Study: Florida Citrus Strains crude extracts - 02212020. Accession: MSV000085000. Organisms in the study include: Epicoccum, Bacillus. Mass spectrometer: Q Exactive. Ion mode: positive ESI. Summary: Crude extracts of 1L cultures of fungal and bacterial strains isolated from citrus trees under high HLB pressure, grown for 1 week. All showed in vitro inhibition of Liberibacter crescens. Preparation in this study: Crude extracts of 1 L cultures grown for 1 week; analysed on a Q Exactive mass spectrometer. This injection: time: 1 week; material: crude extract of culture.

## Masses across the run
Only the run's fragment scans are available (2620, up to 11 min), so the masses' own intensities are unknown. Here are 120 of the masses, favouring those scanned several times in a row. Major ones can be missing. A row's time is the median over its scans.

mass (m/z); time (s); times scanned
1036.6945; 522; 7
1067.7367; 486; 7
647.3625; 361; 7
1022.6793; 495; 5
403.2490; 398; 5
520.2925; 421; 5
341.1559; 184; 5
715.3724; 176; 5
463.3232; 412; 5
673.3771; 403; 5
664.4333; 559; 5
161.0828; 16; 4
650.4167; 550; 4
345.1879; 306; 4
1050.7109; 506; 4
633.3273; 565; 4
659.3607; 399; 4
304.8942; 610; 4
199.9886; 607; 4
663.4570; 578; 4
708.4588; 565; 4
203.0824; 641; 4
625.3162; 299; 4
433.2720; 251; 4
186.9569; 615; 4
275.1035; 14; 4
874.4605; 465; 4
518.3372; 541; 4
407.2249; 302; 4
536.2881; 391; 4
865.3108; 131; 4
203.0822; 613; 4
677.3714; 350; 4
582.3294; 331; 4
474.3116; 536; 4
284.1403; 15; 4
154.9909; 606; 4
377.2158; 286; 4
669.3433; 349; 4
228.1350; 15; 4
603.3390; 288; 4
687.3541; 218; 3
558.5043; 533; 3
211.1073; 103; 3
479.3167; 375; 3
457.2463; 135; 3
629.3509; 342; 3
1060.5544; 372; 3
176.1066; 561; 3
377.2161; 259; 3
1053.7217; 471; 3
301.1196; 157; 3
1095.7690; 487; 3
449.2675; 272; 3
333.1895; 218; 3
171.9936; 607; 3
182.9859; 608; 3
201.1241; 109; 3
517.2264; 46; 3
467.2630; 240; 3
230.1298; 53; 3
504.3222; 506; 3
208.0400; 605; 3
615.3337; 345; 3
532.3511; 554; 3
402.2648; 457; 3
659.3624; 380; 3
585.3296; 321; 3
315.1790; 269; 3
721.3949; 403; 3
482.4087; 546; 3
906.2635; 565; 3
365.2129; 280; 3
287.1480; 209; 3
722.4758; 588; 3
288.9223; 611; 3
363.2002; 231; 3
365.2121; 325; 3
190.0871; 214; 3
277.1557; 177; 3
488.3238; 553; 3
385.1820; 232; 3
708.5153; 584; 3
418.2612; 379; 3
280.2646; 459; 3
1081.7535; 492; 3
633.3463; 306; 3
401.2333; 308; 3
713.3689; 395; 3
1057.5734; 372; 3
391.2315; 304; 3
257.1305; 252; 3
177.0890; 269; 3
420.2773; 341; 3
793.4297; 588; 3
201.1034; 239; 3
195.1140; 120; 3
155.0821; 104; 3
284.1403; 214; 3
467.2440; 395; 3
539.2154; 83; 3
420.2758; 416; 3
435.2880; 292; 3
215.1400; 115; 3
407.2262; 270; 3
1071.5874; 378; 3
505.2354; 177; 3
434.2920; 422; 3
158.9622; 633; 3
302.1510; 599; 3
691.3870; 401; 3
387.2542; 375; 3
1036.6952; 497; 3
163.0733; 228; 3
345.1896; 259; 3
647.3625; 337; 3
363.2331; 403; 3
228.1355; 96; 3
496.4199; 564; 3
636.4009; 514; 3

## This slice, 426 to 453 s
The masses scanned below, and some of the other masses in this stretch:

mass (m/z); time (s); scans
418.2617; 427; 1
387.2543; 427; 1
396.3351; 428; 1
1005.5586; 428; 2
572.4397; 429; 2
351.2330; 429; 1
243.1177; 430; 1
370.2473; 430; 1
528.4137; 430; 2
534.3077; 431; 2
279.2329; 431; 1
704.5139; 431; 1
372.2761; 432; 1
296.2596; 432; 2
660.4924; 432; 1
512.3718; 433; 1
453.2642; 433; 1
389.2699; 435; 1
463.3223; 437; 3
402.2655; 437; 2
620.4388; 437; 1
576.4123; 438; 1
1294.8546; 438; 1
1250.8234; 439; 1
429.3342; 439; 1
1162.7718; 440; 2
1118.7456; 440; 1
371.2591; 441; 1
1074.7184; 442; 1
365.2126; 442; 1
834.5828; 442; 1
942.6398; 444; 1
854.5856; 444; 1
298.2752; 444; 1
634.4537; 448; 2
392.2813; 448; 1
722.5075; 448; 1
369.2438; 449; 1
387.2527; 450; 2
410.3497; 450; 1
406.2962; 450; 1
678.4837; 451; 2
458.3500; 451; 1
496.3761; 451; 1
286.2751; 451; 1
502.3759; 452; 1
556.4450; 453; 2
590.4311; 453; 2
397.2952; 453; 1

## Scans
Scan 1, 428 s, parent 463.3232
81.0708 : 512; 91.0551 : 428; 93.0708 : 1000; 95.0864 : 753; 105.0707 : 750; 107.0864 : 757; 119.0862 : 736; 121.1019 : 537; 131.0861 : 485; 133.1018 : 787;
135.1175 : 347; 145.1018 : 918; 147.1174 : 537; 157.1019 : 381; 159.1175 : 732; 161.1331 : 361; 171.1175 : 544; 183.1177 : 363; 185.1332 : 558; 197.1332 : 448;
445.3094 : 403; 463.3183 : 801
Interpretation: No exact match. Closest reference: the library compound, CC(C)=CC1CC(C2CCC3(C)C4=CCC5C(C)(C)C(O)CCC5(C)C4CC(C=O)=C23)C(O)O1 ([M+H-2H2O]+ 433.3101), shifted by +30.0106 (+CH2O). Ion formula C31H43O3+. The formula is firmer than the structure.
Fragment ions:
  81.0708: C6H9+
  93.0708: C7H9+
  95.0864: C7H11+
  105.0707: C8H9+
  107.0864: C8H11+
  119.0862: C9H11+
  121.1019: C9H13+
  131.0861: C10H11+
  133.1018: C10H13+
  135.1175: C10H15+
  145.1018: C11H13+
  147.1174: C11H15+
  157.1019: C12H13+
  159.1175: C12H15+
  161.1331: C12H17+
  171.1175: C13H15+
  183.1177: C14H15+
  185.1332: C14H17+
  197.1332: C15H17+
  463.3183: precursor

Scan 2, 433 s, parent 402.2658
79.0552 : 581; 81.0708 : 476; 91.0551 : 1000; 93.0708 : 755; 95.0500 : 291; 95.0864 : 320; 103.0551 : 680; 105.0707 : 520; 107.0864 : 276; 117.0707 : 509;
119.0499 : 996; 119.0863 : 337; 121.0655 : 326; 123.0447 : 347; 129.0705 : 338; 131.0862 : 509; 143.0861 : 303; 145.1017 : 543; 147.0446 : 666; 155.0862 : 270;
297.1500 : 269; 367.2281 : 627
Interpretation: Ion formula C24H36NO4+; adduct and structure open.
Fragment ions:
  79.0552: C6H7+
  81.0708: C6H9+
  91.0551: C7H7+
  93.0708: C7H9+
  95.0500: C6H7O+
  95.0864: C7H11+
  103.0551: C8H7+
  105.0707: C8H9+
  107.0864: C8H11+
  117.0707: C9H9+
  119.0499: C8H7O+
  119.0863: C9H11+
  121.0655: C8H9O+
  123.0447: C7H7O2+
  129.0705: C10H9+
  131.0862: C10H11+
  143.0861: C11H11+
  145.1017: C11H13+
  147.0446: C9H7O2+
  155.0862: C12H11+
  367.2281: C24H31O3+ (loss of H2O + NH3)

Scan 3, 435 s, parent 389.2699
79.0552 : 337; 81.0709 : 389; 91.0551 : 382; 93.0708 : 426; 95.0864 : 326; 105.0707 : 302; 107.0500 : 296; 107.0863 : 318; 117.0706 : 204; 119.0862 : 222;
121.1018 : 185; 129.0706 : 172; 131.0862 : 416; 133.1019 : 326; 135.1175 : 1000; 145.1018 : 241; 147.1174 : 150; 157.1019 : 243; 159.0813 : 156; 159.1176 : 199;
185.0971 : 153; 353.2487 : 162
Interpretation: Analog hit: Bufalin | CC12CCC(O)CC1CCC1C2CCC2(C)C(c3ccc(=O)oc3)CCC12O | [M+H]+ | delta +2.0157 | +H2. Formula C24H36O4, [M+H]+. Probably two more hydrogens (a reduced form); the site is not known. Treat the relationship as a lead only.
Fragment ions:
  79.0552: C6H7+
  81.0709: C6H9+
  91.0551: C7H7+
  93.0708: C7H9+
  95.0864: C7H11+
  105.0707: C8H9+
  107.0500: C7H7O+
  107.0863: C8H11+
  117.0706: C9H9+
  119.0862: C9H11+
  121.1018: C9H13+
  129.0706: C10H9+
  131.0862: C10H11+
  133.1019: C10H13+
  135.1175: C10H15+
  145.1018: C11H13+
  147.1174: C11H15+
  157.1019: C12H13+
  159.1176: C12H15+
  353.2487: C24H33O2+ (loss of 2 H2O)

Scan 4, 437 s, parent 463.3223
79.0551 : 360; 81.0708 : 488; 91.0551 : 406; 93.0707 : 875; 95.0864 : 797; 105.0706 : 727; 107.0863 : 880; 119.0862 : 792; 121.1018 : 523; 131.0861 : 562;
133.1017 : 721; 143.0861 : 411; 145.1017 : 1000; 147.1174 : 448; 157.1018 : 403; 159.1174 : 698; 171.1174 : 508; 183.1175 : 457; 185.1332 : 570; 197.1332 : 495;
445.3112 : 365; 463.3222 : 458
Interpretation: Level 3: related to the [M+H-2H2O]+ ion of a known compound, CC(C)=CC1CC(C2CCC3(C)C4=CCC5C(C)(C)C(O)CCC5(C)C4CC(C=O)=C23)C(O)O1, with +CH2O (+30.0106 Da). Ion formula C31H43O3+. The scaffold is a hypothesis.
Fragment ions:
  81.0708: C6H9+
  93.0707: C7H9+
  95.0864: C7H11+
  105.0706: C8H9+
  107.0863: C8H11+
  119.0862: C9H11+
  121.1018: C9H13+
  131.0861: C10H11+
  133.1017: C10H13+
  143.0861: C11H11+
  145.1017: C11H13+
  147.1174: C11H15+
  157.1018: C12H13+
  159.1174: C12H15+
  171.1174: C13H15+
  183.1175: C14H15+
  185.1332: C14H17+
  197.1332: C15H17+
  445.3112: C31H41O2+ (loss of H2O)
  463.3222: precursor

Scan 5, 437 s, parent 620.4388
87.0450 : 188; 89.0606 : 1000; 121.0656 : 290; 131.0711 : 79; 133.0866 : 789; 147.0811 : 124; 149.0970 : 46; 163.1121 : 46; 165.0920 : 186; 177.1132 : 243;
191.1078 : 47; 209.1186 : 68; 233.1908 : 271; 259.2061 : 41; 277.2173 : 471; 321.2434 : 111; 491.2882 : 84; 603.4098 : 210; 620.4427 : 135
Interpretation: Tentatively Igepal CA, CC(C)(C)CC(C)(C)c1ccc(OCCOCCOCCOCCOCCOCCOCCOCCOCCO)cc1 (C32H58O10, [M+NH4]+). Likely class: Benzene and substituted derivatives.
Ranked candidates for C32H58O10 [M+NH4]+:
  Igepal CA, CC(C)(C)CC(C)(C)c1ccc(OCCOCCOCCOCCOCCOCCOCCOCCOCCO)cc1 55%
  CCCCCCCCc1ccc(OCCOCCOCCOCCOCCOCCOCCOCCOCCO)cc1 13%
  not listed 32%
Fragment ions:
  87.0450: C4H7O2+
  89.0606: C4H9O2+
  121.0656: C8H9O+
  131.0711: C6H11O3+
  133.0866: C6H13O3+
  147.0811: C10H11O+
  149.0970: C10H13O+
  163.1121: C11H15O+
  165.0920: C10H13O2+
  177.1132: C8H17O4+
  191.1078: C12H15O2+
  209.1186: C12H17O3+
  233.1908: C16H25O+
  259.2061: C18H27O+
  277.2173: C18H29O2+
  321.2434: C20H33O3+
  491.2882: C24H43O10+
  620.4427: precursor

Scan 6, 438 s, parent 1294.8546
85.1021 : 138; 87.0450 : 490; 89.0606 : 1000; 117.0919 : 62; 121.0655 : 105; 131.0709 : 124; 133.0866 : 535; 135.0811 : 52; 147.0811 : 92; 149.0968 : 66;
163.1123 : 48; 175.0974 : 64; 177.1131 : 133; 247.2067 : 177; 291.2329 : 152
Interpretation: Small ions: 149.0968 C10H13O+, 135.0811 C9H11O+, 133.0866 C6H13O3+, 131.0709 C6H11O3+, 121.0655 C8H9O+, 117.0919 C6H13O2+, 89.0606 C4H9O2+, 87.0450 C4H7O2+, 85.1021 C6H13+. Possible markers: 133.0866 (polyethylene glycol unit), 89.0606 (polyethylene glycol unit). No formula scored well. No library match.

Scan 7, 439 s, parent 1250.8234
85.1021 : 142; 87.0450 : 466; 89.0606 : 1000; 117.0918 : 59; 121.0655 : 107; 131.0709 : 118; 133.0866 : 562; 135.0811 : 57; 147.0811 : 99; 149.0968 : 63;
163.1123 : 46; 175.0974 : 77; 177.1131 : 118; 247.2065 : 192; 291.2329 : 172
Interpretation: Small ions: 149.0968 C10H13O+, 135.0811 C9H11O+, 133.0866 C6H13O3+, 131.0709 C6H11O3+, 121.0655 C8H9O+, 117.0918 C6H13O2+, 89.0606 C4H9O2+, 87.0450 C4H7O2+, 85.1021 C6H13+. Possible markers: 133.0866 (polyethylene glycol unit), 89.0606 (polyethylene glycol unit). No formula scored well. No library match.

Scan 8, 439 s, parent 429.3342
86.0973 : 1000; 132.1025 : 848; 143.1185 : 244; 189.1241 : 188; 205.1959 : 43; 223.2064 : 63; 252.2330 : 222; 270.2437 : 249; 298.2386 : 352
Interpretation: Likely formula C23H44N2O5 ([M+H]+, ion C23H45N2O5+). Likely class: Carboxylic acids and derivatives.
Fragment ions:
  86.0973: C5H12N+
  132.1025: C6H14NO2+
  143.1185: C7H15N2O+
  189.1241: C8H17N2O3+
  205.1959: C15H25+
  223.2064: C15H27O+
  252.2330: C16H30NO+
  270.2437: C16H32NO2+
  298.2386: C17H32NO3+

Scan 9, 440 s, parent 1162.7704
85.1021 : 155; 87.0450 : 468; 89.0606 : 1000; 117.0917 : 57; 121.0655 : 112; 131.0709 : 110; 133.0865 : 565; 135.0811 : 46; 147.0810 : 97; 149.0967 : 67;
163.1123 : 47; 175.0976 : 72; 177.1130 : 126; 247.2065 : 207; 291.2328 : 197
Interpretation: Small ions: 149.0967 C10H13O+, 133.0865 C6H13O3+, 131.0709 C6H11O3+, 121.0655 C8H9O+, 117.0917 C6H13O2+, 89.0606 C4H9O2+, 87.0450 C4H7O2+, 85.1021 C6H13+. Possible markers: 133.0865 (polyethylene glycol unit), 89.0606 (polyethylene glycol unit). No formula scored well. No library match.

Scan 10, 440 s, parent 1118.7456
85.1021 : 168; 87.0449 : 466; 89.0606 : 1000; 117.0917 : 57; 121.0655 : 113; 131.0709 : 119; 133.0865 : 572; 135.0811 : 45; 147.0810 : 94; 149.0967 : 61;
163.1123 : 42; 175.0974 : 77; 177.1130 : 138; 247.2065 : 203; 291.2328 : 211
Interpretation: Small ions: 149.0967 C10H13O+, 133.0865 C6H13O3+, 131.0709 C6H11O3+, 121.0655 C8H9O+, 117.0917 C6H13O2+, 89.0606 C4H9O2+, 87.0449 C4H7O2+, 85.1021 C6H13+. Possible markers: 133.0865 (polyethylene glycol unit), 89.0606 (polyethylene glycol unit). No formula scored well. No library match.

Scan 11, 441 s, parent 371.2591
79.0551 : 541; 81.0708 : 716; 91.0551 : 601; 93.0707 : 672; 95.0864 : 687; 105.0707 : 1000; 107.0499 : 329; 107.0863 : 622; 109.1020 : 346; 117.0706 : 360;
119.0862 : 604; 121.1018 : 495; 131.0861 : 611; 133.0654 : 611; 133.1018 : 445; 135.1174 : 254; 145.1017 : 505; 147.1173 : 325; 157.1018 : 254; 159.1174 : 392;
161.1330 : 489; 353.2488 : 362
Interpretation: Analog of Bufalin (CC12CCC(O)CC1CCC1C2CCC2(C)C(c3ccc(=O)oc3)CCC12O); mass difference -15.9949, -O. Ion C24H35O3+, neutral C24H34O3. Probably one oxygen fewer (a deoxy form); the site is not known. Treat the relationship as a lead only.
Fragment ions:
  79.0551: C6H7+
  81.0708: C6H9+
  91.0551: C7H7+
  93.0707: C7H9+
  95.0864: C7H11+
  105.0707: C8H9+
  107.0499: C7H7O+
  107.0863: C8H11+
  109.1020: C8H13+
  117.0706: C9H9+
  119.0862: C9H11+
  121.1018: C9H13+
  131.0861: C10H11+
  133.0654: C9H9O+
  133.1018: C10H13+
  135.1174: C10H15+
  145.1017: C11H13+
  147.1173: C11H15+
  157.1018: C12H13+
  159.1174: C12H15+
  161.1330: C12H17+
  353.2488: C24H33O2+ (loss of H2O)

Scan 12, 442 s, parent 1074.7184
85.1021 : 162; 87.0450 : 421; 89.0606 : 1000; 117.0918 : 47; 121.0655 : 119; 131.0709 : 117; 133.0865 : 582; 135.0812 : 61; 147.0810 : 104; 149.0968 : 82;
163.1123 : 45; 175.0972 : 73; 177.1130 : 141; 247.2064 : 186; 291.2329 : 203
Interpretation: Small ions: 149.0968 C10H13O+, 135.0812 C9H11O+, 133.0865 C6H13O3+, 131.0709 C6H11O3+, 121.0655 C8H9O+, 89.0606 C4H9O2+, 87.0450 C4H7O2+, 85.1021 C6H13+. Possible markers: 133.0865 (polyethylene glycol unit), 89.0606 (polyethylene glycol unit). No formula scored well. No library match.

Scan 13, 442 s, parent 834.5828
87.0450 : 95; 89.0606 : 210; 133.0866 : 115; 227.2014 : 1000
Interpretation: [M+NH4]+ of C40H80O16; probably CCCCCCCCCCCC(=O)OCCOCCOCCOCCOCCOCCOCCOCCOCCOCCOCCOCCOCCOCCO or a near isomer. Likely class: Fatty Acyls.
Fragment ions:
  87.0450: C4H7O2+
  89.0606: C4H9O2+
  133.0866: C6H13O3+
  227.2014: C14H27O2+

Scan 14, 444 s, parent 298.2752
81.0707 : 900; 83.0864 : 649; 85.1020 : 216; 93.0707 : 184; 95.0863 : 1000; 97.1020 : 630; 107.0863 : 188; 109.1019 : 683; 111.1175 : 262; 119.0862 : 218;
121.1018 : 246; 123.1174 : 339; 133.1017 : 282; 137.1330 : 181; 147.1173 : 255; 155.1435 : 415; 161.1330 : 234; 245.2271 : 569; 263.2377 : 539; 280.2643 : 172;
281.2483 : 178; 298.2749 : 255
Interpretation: Ion formula C18H36NO2+; adduct and structure open. Likely class: Fatty Acyls.
Fragment ions:
  81.0707: C6H9+
  83.0864: C6H11+
  85.1020: C6H13+
  93.0707: C7H9+
  95.0863: C7H11+
  97.1020: C7H13+
  107.0863: C8H11+
  109.1019: C8H13+
  111.1175: C8H15+
  119.0862: C9H11+
  121.1018: C9H13+
  123.1174: C9H15+
  133.1017: C10H13+
  137.1330: C10H17+
  147.1173: C11H15+
  155.1435: C10H19O+
  161.1330: C12H17+
  245.2271: C18H29+ (loss of 2 H2O + NH3)
  263.2377: C18H31O+ (loss of H2O + NH3)
  280.2643: C18H34NO+ (loss of H2O)
  281.2483: C18H33O2+ (loss of NH3)
  298.2749: precursor

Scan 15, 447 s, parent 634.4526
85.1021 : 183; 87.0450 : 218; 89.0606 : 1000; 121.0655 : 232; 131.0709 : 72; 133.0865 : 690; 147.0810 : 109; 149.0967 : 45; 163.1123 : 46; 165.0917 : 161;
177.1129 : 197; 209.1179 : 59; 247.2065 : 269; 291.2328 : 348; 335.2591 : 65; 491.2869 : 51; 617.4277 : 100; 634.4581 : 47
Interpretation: Level 2: Nonoxynol-9 | C33H60O10 | [M+NH4]+ | C(CCCCCC)CCc1ccc(OCCOCCOCCOCCOCCOCCOCCOCCOCCO)cc1 No standard was run, so an isomer is possible. Compound class: Phenol ethers.
Fragment ions:
  85.1021: C6H13+
  87.0450: C4H7O2+
  89.0606: C4H9O2+
  121.0655: C8H9O+
  131.0709: C6H11O3+
  133.0865: C6H13O3+
  147.0810: C10H11O+
  149.0967: C10H13O+
  163.1123: C11H15O+
  165.0917: C10H13O2+
  177.1129: C8H17O4+
  209.1179: C12H17O3+
  247.2065: C17H27O+
  291.2328: C19H31O2+
  335.2591: C21H35O3+
  491.2869: C24H43O10+
  617.4277: C33H61O10+ (loss of NH3)
  634.4581: precursor

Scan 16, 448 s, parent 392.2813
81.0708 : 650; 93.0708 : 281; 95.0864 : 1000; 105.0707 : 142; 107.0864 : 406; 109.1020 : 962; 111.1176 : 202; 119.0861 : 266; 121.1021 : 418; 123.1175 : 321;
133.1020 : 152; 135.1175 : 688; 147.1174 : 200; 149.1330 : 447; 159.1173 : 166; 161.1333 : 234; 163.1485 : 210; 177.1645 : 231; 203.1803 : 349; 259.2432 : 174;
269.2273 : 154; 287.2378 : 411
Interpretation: Ion formula C23H38NO4+; adduct and structure open.
Fragment ions:
  81.0708: C6H9+
  93.0708: C7H9+
  95.0864: C7H11+
  105.0707: C8H9+
  107.0864: C8H11+
  109.1020: C8H13+
  111.1176: C8H15+
  119.0861: C9H11+
  121.1021: C9H13+
  123.1175: C9H15+
  133.1020: C10H13+
  135.1175: C10H15+
  147.1174: C11H15+
  149.1330: C11H17+
  159.1173: C12H15+
  161.1333: C12H17+
  163.1485: C12H19+
  177.1645: C13H21+
  203.1803: C15H23+
  259.2432: C19H31+
  269.2273: C20H29+
  287.2378: C20H31O+

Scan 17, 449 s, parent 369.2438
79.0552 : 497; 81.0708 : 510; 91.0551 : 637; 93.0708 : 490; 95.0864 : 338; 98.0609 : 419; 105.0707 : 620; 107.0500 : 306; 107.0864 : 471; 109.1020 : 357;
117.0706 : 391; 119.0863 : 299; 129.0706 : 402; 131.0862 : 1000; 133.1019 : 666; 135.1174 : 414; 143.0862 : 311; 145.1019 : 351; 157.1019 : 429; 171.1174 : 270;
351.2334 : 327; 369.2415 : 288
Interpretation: Ion formula C24H33O3+; adduct and structure open.
Ranked candidates for C24H34O4 [M+H-H2O]+:
  Macrolactin N, CC1CCCC=CCCC(=O)CCCC=CC=CC(O)CC=CC=CC(=O)O1 31%
  O=C(O)CCCC#CC#CCCCCCC(O)CCCCCCc1ccco1 (in silico) 4%
  not listed 65%
Fragment ions:
  79.0552: C6H7+
  81.0708: C6H9+
  91.0551: C7H7+
  93.0708: C7H9+
  95.0864: C7H11+
  105.0707: C8H9+
  107.0500: C7H7O+
  107.0864: C8H11+
  109.1020: C8H13+
  117.0706: C9H9+
  119.0863: C9H11+
  129.0706: C10H9+
  131.0862: C10H11+
  133.1019: C10H13+
  135.1174: C10H15+
  143.0862: C11H11+
  145.1019: C11H13+
  157.1019: C12H13+
  171.1174: C13H15+
  351.2334: C24H31O2+ (loss of H2O)
  369.2415: precursor

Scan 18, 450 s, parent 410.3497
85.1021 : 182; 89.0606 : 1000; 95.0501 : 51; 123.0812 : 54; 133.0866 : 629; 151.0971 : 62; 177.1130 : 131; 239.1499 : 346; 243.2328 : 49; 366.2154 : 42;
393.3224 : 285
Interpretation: Tentatively 2-[2-[2-[2-(2-undecoxyethoxy)ethoxy]ethoxy]ethoxy]ethanol, CCCCCCCCCCCOCCOCCOCCOCCOCCO or a related isomer (C21H44O6, [M+NH4]+). Likely class: Organooxygen compounds.
Fragment ions:
  85.1021: C6H13+
  95.0501: C6H7O+
  123.0812: C8H11O+
  151.0971: C6H15O4+
  239.1499: C10H23O6+
  393.3224: C21H45O6+ (loss of NH3)

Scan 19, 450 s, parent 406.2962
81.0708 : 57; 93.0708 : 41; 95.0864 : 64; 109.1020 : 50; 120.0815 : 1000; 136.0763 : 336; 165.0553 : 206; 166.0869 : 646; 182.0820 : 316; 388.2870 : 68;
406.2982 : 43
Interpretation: Level 3: related to the [M+H]+ ion of 3-hydroxytetradecanoyl phenylalanine, CCCCCCCCCCCC(O)CC(=O)NC(Cc1ccccc1)C(=O)O, with +CH2 (+14.0157 Da). That gives C24H39NO4 ([M+H]+). Treat the relationship as a lead only.
Fragment ions:
  81.0708: C6H9+
  93.0708: C7H9+
  95.0864: C7H11+
  109.1020: C8H13+
  120.0815: C8H10N+
  166.0869: C9H12NO2+
  388.2870: C24H38NO3+ (loss of H2O)
  406.2982: precursor

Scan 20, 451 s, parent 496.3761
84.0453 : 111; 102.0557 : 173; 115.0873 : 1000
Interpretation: Ion formula probably C27H50N3O5+.
Fragment ions:
  84.0453: C4H6NO+
  102.0557: C4H8NO2+
  115.0873: C5H11N2O+

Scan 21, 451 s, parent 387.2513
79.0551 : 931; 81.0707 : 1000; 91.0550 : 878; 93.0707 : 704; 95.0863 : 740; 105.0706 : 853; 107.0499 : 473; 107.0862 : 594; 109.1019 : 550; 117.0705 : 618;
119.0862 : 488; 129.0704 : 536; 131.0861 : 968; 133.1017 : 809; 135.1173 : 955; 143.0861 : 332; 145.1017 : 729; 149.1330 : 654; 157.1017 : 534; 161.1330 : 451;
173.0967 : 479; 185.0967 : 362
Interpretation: Small ions: 161.1330 C12H17+, 157.1017 C12H13+, 149.1330 C11H17+, 145.1017 C11H13+, 143.0861 C11H11+, 135.1173 C10H15+, 133.1017 C10H13+, 131.0861 C10H11+, 129.0704 C10H9+, 119.0862 C9H11+, 117.0705 C9H9+, 109.1019 C8H13+, 107.0862 C8H11+, 107.0499 C7H7O+, 105.0706 C8H9+, 95.0863 C7H11+, 93.0707 C7H9+, 91.0550 C7H7+, 81.0707 C6H9+, 79.0551 C6H7+. Possible markers: 91.0550 (benzyl or tropylium). Candidate ion formulas, none certain: C19H35N2O6+ 0.30. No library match.

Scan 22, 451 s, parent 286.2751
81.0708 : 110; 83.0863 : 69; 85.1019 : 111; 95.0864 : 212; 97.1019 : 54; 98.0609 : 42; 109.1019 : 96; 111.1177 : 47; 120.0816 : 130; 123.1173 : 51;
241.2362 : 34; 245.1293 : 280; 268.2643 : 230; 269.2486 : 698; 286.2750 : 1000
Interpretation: [M+H]+ of C17H35NO2; probably Pentadecanoyl Ethanolamide, CCCCCCCCCCCCCCC(=O)NCCO or a near isomer. Likely class: Organonitrogen compounds.
Ranked candidates for C17H35NO2 [M+H]+:
  Pentadecanoyl Ethanolamide, CCCCCCCCCCCCCCC(=O)NCCO 12%
  not listed 88%
Fragment ions:
  81.0708: C6H9+
  83.0863: C6H11+
  85.1019: C6H13+
  95.0864: C7H11+
  97.1019: C7H13+
  98.0609: C5H8NO+
  109.1019: C8H13+
  111.1177: C8H15+
  123.1173: C9H15+
  268.2643: C17H34NO+ (loss of H2O)
  269.2486: C17H33O2+ (loss of NH3)
  286.2750: precursor

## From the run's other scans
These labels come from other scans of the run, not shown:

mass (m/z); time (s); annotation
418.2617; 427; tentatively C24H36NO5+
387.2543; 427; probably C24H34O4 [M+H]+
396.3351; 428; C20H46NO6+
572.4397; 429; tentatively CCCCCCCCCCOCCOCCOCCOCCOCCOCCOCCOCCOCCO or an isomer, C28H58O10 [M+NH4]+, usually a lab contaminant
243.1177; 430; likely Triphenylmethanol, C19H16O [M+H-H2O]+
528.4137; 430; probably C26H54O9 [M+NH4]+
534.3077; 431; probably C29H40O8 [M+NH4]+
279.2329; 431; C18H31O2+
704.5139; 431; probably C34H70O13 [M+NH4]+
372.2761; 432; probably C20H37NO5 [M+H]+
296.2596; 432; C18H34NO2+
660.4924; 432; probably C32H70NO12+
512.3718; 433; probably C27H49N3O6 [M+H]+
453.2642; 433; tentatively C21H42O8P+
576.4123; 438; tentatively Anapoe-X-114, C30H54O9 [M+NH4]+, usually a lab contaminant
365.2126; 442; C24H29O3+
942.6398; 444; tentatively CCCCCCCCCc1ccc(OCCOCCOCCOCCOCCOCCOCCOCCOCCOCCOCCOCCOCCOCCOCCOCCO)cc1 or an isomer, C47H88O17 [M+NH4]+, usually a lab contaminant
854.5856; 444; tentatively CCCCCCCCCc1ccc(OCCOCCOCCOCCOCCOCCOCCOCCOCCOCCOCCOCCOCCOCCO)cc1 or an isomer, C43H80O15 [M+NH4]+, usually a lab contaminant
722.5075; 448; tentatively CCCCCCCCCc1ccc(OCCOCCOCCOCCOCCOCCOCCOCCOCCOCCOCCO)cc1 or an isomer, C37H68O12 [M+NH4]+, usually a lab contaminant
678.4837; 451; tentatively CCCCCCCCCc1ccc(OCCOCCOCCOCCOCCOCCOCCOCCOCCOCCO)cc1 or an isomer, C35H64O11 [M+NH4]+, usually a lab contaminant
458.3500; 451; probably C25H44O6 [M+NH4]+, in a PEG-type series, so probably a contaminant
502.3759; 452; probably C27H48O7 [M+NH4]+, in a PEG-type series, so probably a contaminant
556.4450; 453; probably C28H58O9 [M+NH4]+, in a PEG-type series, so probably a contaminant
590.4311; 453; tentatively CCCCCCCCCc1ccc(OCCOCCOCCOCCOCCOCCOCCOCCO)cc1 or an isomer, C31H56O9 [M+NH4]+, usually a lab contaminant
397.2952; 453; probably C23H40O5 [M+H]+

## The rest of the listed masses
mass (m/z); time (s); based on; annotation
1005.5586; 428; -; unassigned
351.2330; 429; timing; probably [M+H-2H2O]+ of the molecule that gives 387.2543 (C24H34O4)
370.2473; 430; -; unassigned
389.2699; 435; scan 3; probably C24H36O4 [M+H]+
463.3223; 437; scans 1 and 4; C31H43O3+
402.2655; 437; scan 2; C24H36NO4+
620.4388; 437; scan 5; tentatively Igepal CA, C32H58O10 [M+NH4]+, usually a lab contaminant
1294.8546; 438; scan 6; unassigned
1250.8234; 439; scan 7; unassigned
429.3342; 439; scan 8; probably C23H44N2O5 [M+H]+
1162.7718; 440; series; likely a PEG-type polymer or detergent, in a series 44.026 Da apart in neutral mass
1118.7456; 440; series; likely a PEG-type polymer or detergent, in a series 44.026 Da apart in neutral mass
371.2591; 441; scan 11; C24H35O3+
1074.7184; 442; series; likely a PEG-type polymer or detergent, in a series 44.026 Da apart in neutral mass
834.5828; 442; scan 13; likely CCCCCCCCCCCC(=O)OCCOCCOCCOCCOCCOCCOCCOCCOCCOCCOCCOCCOCCOCCO or an isomer, C40H80O16 [M+NH4]+, usually a lab contaminant
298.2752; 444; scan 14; C18H36NO2+
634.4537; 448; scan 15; putatively Nonoxynol-9, C33H60O10 [M+NH4]+, usually a lab contaminant
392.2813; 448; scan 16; C23H38NO4+
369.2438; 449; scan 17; C24H33O3+
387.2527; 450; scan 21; unassigned
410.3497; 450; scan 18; tentatively 2-[2-[2-[2-(2-undecoxyethoxy)ethoxy]ethoxy]ethoxy]ethanol or an isomer, C21H44O6 [M+NH4]+, usually a lab contaminant
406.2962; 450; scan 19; probably C24H39NO4 [M+H]+
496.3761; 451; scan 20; tentatively C27H50N3O5+
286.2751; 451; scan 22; likely Pentadecanoyl Ethanolamide or an isomer, C17H35NO2 [M+H]+

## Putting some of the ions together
- At 427 s, 2 masses probably come from one molecule, C24H34O4: 387.2543 [M+H]+ and 351.2330 [M+H-2H2O]+.